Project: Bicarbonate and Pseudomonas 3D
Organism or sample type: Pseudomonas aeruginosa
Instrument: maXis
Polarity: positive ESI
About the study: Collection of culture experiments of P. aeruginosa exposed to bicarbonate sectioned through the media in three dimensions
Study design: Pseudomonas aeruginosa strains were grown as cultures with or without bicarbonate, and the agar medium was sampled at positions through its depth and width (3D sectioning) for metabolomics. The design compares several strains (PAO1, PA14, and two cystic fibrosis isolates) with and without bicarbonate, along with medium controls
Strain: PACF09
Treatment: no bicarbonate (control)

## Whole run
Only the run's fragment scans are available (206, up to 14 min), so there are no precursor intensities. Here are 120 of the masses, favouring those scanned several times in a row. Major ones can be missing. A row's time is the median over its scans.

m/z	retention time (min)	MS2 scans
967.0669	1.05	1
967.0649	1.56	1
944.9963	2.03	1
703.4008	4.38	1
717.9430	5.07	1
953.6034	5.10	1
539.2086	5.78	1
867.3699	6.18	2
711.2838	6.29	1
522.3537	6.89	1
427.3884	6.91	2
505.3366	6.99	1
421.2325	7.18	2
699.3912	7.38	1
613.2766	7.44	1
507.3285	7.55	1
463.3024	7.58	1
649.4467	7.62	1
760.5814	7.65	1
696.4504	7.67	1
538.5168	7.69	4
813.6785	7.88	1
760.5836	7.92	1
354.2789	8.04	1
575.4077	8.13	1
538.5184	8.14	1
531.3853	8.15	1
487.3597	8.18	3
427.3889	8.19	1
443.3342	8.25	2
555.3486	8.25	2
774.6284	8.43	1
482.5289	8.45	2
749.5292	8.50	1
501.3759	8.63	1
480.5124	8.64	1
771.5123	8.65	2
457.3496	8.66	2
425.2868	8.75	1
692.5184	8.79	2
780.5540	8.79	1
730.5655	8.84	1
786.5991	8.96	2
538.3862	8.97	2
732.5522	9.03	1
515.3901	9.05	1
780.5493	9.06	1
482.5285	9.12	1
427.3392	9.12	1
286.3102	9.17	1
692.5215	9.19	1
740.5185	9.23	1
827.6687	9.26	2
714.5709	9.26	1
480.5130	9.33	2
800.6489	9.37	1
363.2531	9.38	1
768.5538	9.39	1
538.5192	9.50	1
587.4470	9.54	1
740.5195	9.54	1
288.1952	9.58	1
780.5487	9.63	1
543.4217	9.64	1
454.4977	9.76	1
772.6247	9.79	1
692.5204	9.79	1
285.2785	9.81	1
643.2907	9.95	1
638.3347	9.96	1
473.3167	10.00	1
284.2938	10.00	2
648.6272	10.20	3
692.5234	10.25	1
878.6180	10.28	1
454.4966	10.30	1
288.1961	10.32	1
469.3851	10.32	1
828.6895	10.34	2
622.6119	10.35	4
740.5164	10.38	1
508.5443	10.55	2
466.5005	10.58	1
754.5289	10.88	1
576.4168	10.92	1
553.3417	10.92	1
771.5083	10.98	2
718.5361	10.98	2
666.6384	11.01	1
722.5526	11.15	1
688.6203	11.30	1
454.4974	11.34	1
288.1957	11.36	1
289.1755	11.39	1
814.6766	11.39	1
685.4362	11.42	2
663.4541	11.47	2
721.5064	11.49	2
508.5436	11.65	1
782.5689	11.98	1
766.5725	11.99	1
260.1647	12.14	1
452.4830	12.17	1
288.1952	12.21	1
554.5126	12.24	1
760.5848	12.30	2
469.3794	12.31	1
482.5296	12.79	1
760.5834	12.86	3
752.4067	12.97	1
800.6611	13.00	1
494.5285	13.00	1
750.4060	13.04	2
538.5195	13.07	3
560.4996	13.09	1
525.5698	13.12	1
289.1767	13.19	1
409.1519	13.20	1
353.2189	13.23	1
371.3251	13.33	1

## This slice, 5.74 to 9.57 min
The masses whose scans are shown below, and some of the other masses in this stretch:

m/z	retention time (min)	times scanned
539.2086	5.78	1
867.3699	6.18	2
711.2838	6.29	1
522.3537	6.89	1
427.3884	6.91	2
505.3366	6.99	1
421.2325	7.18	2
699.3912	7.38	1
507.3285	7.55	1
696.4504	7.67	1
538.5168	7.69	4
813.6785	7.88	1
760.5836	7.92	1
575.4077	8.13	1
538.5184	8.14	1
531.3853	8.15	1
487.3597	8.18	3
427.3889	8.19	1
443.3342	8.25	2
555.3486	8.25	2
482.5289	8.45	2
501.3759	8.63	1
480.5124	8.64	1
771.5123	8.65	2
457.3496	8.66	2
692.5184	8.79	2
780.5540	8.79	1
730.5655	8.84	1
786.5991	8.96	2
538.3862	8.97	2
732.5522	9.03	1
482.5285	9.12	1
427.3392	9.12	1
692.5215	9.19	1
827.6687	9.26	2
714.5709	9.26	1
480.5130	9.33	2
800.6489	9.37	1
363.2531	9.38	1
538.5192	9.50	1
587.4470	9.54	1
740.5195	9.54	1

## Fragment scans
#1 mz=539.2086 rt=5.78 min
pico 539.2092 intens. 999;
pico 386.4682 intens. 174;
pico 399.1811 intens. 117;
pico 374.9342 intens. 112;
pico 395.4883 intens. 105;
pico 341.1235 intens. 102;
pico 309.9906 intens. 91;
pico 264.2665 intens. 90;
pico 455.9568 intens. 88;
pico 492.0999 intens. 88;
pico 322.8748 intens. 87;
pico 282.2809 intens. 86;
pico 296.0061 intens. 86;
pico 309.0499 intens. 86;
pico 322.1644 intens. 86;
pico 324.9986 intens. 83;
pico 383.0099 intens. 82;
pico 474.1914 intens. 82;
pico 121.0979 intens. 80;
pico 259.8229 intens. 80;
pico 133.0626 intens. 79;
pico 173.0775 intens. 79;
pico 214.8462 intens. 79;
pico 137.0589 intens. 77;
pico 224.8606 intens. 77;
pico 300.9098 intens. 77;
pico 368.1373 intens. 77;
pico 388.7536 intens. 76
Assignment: Ion formula probably C26H35O12+. This spectrum alone may not be enough to confirm it.

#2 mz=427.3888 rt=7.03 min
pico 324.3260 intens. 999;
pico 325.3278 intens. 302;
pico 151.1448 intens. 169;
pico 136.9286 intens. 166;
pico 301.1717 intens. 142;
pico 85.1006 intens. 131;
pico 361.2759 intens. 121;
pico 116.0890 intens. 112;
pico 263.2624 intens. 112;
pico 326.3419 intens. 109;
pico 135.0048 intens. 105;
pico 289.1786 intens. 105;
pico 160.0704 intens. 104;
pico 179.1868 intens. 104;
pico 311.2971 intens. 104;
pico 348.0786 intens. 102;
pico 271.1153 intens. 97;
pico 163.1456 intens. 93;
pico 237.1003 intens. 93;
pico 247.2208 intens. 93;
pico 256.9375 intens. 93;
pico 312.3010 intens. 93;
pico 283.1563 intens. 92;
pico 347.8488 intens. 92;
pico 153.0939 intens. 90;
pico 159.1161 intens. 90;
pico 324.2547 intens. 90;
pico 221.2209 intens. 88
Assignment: Ion formula probably C25H51N2O3+. Much of the strong signal is not assigned to this ion.

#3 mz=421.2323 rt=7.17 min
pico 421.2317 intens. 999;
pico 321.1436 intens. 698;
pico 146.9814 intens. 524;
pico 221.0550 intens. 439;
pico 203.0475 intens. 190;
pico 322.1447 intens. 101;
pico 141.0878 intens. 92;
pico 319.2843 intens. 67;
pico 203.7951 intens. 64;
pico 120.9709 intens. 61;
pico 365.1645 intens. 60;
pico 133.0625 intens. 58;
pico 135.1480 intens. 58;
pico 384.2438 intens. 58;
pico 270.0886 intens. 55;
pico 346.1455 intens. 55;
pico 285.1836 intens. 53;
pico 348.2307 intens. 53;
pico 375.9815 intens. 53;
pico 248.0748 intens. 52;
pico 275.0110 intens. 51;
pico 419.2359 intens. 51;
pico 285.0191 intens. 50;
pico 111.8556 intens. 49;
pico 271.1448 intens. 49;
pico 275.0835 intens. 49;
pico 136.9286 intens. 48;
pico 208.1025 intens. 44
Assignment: Formula C18H39O7P, ion [M+Na]+. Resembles Tri(butoxyethyl)phosphate (CCCCOCCOP(=O)(OCCOCCCC)OCCOCCCC) but not peak for peak; possibly an isomer. (Organic acids and derivatives / Organic phosphoric acids and derivatives).
Assigned peaks:
  141.0878 C6H14NaO2+
  146.9814 C2H5NaO4P+
  221.0550 C6H15NaO5P+
  321.1436 C12H27NaO6P+
  421.2317 C18H39NaO7P+ precursor

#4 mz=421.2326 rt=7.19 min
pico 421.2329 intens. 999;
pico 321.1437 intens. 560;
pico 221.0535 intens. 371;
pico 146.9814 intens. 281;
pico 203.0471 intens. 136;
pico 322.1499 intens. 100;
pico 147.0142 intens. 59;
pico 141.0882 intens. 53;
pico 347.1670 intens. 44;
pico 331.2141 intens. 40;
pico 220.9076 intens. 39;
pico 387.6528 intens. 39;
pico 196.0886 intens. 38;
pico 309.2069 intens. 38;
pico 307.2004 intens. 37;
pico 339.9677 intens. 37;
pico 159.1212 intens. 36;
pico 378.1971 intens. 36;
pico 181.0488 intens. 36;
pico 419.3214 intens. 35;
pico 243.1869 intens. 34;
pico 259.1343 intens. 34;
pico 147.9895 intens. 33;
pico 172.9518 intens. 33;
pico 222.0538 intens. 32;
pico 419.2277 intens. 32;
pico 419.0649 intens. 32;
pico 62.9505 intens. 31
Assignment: [M+Na]+ of C18H39O7P. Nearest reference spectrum Tri(butoxyethyl)phosphate, CCCCOCCOP(=O)(OCCOCCCC)OCCOCCCC; the fit is partial, so an isomer is as likely. (Organic acids and derivatives > Organic phosphoric acids and derivatives).
Assigned peaks:
  141.0882 C6H14NaO2+
  146.9814 C2H5NaO4P+
  221.0535 C6H15NaO5P+
  321.1437 C12H27NaO6P+

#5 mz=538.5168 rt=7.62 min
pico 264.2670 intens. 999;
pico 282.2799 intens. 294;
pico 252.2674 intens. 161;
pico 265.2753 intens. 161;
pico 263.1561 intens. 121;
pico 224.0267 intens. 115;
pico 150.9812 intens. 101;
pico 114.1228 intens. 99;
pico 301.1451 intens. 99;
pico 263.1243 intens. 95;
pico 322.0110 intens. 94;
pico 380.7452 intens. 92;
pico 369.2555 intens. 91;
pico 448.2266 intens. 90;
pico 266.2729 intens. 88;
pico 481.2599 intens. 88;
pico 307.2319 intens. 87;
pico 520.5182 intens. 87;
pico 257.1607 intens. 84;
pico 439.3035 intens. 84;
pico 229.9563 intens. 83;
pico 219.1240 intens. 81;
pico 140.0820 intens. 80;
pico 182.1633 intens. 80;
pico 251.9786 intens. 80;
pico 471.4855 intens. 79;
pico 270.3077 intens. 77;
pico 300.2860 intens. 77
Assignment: Fragments are those of a ceramide. Mass fits Cer 18:1;O2/16:0, C34H67NO3, as [M+H]+. Double-bond positions are not determined.
Assigned peaks:
  252.2674 C17H34N+
  264.2670 C18H34N+
  282.2799 C18H36NO+

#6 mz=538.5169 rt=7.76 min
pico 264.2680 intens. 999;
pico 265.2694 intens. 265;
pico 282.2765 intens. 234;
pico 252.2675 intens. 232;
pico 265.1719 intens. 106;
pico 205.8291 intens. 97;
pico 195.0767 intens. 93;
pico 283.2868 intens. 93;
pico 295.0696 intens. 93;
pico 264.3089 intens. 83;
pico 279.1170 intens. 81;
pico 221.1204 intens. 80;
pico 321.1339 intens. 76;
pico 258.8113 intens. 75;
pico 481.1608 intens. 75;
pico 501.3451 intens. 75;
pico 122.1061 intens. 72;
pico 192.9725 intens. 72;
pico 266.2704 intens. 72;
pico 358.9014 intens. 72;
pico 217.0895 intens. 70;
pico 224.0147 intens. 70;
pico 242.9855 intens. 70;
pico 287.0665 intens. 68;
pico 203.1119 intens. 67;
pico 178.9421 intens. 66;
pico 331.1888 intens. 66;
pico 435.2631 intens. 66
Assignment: Fragments are those of a ceramide. Mass fits Cer 18:1;O2/16:0, C34H67NO3, as [M+H]+.
Assigned peaks:
  252.2675 C17H34N+
  264.2680 C18H34N+
  282.2765 C18H36NO+

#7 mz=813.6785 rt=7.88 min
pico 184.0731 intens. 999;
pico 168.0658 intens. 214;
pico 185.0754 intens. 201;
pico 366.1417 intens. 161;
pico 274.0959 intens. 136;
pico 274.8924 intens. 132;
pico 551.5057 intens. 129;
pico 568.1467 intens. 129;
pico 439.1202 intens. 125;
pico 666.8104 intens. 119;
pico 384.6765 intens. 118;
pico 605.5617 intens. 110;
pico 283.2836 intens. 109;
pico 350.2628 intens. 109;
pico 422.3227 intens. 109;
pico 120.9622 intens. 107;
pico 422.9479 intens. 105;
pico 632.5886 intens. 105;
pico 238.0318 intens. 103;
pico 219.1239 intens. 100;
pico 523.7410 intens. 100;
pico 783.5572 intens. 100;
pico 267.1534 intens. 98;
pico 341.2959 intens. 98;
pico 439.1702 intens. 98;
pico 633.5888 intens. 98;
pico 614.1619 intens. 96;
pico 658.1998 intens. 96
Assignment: Ion formula probably C47H94N2O6P+. A better scan would help confirm this. Estimated probability 0.85.
Assigned peaks:
  168.0658 C8H10NO3+
  184.0731 C5H15NO4P+

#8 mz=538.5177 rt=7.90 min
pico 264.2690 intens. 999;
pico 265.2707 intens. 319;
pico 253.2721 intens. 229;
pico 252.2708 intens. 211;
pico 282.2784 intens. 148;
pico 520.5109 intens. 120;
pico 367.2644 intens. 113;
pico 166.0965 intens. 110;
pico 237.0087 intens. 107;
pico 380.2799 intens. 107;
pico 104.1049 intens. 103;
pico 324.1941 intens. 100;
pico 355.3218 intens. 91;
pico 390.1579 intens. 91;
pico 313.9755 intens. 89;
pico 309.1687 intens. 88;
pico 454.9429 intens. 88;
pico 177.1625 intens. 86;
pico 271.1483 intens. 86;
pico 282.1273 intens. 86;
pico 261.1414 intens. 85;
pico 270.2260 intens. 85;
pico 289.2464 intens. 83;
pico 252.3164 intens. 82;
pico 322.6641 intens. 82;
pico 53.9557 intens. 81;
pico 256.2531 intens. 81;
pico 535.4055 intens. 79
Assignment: Lipid: Cer 18:1;O2/16:0 (C34H67NO3, [M+H]+).
Assigned peaks:
  177.1625 C13H21+
  264.2690 C18H34N+
  282.2784 C18H36NO+
  355.3218 C22H43O3+
  520.5109 C34H66NO2+

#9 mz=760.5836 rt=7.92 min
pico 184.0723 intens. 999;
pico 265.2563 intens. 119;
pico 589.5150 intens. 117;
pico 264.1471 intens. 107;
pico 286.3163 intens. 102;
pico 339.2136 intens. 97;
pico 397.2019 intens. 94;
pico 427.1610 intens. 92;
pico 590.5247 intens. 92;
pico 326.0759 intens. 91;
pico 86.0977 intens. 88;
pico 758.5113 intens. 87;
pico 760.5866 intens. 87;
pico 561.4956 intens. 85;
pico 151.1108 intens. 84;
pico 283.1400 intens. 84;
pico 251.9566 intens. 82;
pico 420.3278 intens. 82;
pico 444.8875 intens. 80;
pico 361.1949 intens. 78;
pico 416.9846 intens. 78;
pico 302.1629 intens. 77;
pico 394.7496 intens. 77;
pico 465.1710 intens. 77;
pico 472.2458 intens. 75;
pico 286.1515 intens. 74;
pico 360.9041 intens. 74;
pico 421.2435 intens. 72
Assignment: Fragments are those of a phosphatidylcholine. Mass fits PC 34:1, C42H82NO8P, as [M+H]+.
Assigned peaks:
  151.1108 C10H15O+
  184.0723 C5H15NO4P+
  339.2136 C19H31O5+
  589.5150 C38H69O4+
  760.5866 C42H83NO8P+ precursor

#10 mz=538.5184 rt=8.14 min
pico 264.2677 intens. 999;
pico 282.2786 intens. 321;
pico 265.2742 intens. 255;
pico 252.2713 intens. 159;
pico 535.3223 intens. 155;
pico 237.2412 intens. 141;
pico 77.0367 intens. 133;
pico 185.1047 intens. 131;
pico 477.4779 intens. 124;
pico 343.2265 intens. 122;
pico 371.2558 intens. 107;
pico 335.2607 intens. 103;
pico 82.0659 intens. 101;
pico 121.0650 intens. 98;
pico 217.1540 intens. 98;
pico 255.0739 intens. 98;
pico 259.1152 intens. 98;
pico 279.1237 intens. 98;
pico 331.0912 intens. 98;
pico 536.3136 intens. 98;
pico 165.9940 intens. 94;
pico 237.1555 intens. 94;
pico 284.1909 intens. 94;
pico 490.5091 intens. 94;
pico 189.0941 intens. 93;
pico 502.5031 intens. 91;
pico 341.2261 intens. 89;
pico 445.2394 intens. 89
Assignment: Fragments are those of a ceramide. Mass fits Cer 18:1;O2/16:0, C34H67NO3, as [M+H]+.
Assigned peaks:
  82.0659 C5H8N+
  121.0650 C8H9O+
  264.2677 C18H34N+
  282.2786 C18H36NO+

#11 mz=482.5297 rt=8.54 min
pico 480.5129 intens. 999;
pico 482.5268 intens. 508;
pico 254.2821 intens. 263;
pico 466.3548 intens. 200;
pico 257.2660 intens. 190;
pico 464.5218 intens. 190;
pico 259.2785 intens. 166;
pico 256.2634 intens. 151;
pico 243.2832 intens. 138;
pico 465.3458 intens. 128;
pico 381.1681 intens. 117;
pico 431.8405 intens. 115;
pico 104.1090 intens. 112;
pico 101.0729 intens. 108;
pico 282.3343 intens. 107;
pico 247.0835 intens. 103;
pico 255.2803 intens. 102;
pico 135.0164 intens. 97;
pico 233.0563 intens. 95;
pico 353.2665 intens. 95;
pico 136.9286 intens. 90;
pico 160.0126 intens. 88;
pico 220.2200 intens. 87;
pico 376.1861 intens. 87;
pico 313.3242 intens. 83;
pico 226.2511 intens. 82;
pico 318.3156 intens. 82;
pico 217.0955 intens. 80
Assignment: Ranked ion formulas (unconfirmed): C32H68NO+, score 0.56. The first would be C32H67NO as [M+H]+. Assuming C32H68NO+: fragment formulas: 464.5218 C32H66N+, 256.2634 C16H34NO+, 254.2821 C17H36N+, 226.2511 C15H32N+. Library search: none.

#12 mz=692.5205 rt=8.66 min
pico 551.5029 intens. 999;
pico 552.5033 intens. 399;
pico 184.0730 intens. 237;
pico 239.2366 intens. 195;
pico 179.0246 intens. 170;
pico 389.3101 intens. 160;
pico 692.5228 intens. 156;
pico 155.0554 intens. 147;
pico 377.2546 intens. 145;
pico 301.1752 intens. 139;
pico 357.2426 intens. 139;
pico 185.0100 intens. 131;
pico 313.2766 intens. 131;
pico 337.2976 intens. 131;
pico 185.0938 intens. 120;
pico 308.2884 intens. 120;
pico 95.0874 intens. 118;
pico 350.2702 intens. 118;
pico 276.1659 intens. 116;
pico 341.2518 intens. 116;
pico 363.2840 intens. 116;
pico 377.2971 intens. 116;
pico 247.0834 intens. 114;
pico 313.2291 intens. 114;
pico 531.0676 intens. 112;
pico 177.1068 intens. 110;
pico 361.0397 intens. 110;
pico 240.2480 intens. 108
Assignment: Ion formula C37H75NO8P+; adduct and structure open. Estimated probability 1.00. Likely class: Glycerophospholipids.
Assigned peaks:
  184.0730 C5H15NO4P+
  185.0938 C6H18O4P+
  239.2366 C16H31O+
  301.1752 C12H30O6P+
  313.2766 C22H35N+•
  350.2702 C21H36NO3+
  357.2426 C23H33O3+
  551.5029 C35H67O4+
  692.5228 C37H75NO8P+ precursor

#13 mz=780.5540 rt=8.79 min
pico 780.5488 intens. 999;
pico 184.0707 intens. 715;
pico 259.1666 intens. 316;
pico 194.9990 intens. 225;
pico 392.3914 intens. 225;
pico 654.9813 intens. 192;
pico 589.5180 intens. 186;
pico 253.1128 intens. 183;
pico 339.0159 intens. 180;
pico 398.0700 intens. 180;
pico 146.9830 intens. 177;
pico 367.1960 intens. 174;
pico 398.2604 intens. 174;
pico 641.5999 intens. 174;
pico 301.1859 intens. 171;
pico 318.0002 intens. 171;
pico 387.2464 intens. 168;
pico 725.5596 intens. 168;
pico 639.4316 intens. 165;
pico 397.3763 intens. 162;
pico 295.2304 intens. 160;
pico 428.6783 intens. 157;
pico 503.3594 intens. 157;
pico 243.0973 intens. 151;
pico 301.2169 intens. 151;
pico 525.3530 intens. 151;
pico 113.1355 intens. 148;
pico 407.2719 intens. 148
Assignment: Ion formula probably C44H79NO8P+.

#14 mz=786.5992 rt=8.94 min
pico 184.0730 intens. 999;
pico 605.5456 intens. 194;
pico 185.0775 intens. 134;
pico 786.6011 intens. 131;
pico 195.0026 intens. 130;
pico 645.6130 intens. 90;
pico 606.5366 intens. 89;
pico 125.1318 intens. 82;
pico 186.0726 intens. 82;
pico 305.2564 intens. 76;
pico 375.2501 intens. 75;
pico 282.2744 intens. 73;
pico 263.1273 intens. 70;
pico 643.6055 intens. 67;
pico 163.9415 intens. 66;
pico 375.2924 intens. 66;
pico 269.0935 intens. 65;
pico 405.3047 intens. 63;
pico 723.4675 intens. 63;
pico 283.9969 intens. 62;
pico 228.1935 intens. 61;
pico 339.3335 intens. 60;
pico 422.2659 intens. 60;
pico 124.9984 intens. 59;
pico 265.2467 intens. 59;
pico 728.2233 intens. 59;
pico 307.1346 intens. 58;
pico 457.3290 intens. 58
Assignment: [M+H]+ of PC 36:2, C44H84NO8P (rule-based lipid annotation).
Assigned peaks:
  124.9984 C2H6O4P+
  125.1318 C9H17+
  184.0730 C5H15NO4P+
  263.1273 C15H19O4+
  375.2501 C23H35O4+
  457.3290 C22H50O7P+
  643.6055 C43H79O3+
  786.6011 C44H85NO8P+ precursor

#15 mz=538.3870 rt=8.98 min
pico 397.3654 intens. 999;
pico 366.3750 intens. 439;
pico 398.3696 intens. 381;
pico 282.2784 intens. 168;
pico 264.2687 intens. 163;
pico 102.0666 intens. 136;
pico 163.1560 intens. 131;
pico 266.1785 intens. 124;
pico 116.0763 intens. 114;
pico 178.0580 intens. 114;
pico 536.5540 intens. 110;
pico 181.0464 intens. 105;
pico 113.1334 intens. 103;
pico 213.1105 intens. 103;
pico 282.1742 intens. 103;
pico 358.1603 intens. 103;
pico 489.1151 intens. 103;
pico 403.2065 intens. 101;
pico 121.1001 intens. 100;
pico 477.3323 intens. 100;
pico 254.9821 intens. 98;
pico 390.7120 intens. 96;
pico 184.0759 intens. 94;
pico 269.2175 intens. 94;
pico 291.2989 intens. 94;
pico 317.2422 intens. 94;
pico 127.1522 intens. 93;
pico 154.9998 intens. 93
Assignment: Ion formula probably C27H57NO7P+. Estimated probability 0.86. Likely class: Glycerophospholipids.
Assigned peaks:
  113.1334 C8H17+
  121.1001 C9H13+
  184.0759 C12H10NO+
  213.1105 C11H17O4+
  264.2687 C18H34N+
  282.2784 C18H36NO+
  366.3750 C24H48NO+
  397.3654 C25H49O3+
  477.3323 C25H50O6P+

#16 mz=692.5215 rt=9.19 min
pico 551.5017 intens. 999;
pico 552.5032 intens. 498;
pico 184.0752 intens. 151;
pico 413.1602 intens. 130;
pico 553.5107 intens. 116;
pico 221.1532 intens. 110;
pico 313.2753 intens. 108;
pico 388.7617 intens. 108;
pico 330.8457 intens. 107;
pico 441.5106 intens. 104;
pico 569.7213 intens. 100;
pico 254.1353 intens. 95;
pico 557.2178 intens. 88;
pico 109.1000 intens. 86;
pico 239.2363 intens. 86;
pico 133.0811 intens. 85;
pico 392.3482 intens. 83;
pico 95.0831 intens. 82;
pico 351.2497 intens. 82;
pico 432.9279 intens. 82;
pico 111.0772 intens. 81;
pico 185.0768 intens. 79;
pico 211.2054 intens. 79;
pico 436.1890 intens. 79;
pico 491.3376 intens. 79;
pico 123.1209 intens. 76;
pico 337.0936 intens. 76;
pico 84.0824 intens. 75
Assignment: Ion formula C37H75NO8P+; adduct and structure open. Estimated probability 0.99. Likely class: Glycerophospholipids.
Assigned peaks:
  109.1000 C8H13+
  184.0752 C12H10NO+
  211.2054 C14H27O+
  221.1532 C14H21O2+
  239.2363 C16H31O+
  351.2497 C21H35O4+
  551.5017 C35H67O4+

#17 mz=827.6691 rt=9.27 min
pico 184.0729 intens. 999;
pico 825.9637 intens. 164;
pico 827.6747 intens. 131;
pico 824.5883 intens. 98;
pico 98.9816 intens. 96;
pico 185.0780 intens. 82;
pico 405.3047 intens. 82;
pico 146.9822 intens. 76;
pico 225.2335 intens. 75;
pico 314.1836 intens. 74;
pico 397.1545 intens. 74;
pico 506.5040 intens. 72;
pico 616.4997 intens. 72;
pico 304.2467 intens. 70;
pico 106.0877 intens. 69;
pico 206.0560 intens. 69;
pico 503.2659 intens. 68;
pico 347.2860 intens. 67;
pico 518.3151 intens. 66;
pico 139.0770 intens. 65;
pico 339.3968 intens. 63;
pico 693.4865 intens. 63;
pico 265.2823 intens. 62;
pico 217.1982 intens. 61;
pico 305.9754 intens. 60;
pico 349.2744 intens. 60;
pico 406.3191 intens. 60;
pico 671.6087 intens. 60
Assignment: Tentatively the lipid PC O-40:3 (C48H92NO7P, [M+H]+). What was isolated is the M+1 isotope of that ion. Estimated probability 0.58.

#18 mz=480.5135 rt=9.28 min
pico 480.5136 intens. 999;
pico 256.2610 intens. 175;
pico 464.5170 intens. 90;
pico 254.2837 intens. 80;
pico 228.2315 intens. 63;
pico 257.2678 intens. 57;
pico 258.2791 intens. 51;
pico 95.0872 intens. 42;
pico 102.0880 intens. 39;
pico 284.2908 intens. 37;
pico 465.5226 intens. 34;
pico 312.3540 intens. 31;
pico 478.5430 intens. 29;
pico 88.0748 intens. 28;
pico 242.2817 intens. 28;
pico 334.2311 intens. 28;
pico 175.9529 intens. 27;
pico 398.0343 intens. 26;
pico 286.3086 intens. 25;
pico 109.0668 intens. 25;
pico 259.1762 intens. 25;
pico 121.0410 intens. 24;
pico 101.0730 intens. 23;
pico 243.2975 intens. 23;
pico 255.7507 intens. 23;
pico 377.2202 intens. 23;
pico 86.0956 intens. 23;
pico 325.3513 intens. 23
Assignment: Ion formula probably C32H66NO+.

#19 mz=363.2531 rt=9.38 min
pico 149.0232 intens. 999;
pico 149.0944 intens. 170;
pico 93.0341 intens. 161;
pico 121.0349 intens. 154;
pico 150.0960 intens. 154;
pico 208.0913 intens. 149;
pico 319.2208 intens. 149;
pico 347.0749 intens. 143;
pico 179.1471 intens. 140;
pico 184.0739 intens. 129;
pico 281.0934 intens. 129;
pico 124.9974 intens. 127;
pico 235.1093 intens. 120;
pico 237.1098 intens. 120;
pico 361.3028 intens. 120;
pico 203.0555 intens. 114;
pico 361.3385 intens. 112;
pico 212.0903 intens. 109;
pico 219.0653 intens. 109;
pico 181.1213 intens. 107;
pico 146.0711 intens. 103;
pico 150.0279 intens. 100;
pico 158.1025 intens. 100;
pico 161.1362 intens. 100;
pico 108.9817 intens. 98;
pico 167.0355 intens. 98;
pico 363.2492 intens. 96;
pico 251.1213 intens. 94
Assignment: Ion formula C22H35O4+; adduct and structure open. Much of the strong signal is not assigned to this ion.

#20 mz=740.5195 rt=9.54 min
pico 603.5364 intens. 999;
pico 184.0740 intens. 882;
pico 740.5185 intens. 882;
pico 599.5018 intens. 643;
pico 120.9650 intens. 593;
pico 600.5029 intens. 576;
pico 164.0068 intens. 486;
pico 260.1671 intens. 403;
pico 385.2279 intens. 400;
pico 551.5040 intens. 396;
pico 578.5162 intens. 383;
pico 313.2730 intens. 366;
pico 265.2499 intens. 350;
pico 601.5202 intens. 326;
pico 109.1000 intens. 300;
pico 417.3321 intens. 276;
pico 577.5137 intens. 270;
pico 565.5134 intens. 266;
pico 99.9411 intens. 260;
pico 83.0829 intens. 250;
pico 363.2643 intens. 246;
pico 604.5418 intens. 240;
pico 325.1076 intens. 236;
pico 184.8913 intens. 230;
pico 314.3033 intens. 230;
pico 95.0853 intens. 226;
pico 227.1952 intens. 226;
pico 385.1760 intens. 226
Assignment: Ion formula probably C41H75NO8P+. Estimated probability 0.58. Likely class: Glycerophospholipids.
Assigned peaks:
  95.0853 C7H11+
  109.1000 C8H13+
  313.2730 C19H37O3+
  314.3033 C19H40NO2+
  325.1076 C19H17O5+
  363.2643 C19H40O4P+
  385.1760 C19H30O6P+
  551.5040 C35H67O4+
  578.5162 C36H68NO4+
  599.5018 C39H67O4+
  601.5202 C39H69O4+
  603.5364 C39H71O4+
  740.5185 C41H75NO8P+ precursor

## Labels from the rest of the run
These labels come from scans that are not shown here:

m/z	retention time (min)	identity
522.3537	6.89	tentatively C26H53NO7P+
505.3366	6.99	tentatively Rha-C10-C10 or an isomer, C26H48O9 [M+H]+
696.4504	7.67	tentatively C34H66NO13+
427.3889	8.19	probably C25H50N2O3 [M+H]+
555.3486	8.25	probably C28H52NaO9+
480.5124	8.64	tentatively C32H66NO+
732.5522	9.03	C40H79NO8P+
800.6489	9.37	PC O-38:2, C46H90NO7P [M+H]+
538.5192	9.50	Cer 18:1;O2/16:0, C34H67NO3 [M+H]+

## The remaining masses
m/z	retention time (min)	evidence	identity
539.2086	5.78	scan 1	tentatively C26H35O12+
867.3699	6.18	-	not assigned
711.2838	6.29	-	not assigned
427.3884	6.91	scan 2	tentatively C25H51N2O3+ (the spectrum may be mixed)
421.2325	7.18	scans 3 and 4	tentatively Tri(butoxyethyl)phosphate or an isomer, C18H39O7P [M+Na]+, usually a lab contaminant
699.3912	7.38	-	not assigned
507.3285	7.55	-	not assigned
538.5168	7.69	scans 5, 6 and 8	Cer 18:1;O2/16:0, C34H67NO3 [M+H]+
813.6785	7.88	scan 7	tentatively C47H94N2O6P+
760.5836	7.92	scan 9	PC 34:1, C42H82NO8P [M+H]+
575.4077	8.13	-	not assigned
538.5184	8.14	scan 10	Cer 18:1;O2/16:0, C34H67NO3 [M+H]+
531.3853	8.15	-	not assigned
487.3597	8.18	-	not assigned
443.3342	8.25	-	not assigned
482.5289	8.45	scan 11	not assigned
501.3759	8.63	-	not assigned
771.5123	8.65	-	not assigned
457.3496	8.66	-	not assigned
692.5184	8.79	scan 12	C37H75NO8P+
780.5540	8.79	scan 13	tentatively C44H79NO8P+
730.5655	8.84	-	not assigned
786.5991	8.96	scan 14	PC 36:2, C44H84NO8P [M+H]+
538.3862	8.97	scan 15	tentatively C27H57NO7P+
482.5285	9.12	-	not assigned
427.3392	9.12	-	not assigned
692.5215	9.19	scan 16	C37H75NO8P+
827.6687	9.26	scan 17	perhaps an isotope peak of C48H93NO7P+
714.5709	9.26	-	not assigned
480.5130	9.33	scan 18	tentatively C32H66NO+
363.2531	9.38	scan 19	probably C22H35O4+ (the spectrum may be mixed)
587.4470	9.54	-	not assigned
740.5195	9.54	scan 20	tentatively C41H75NO8P+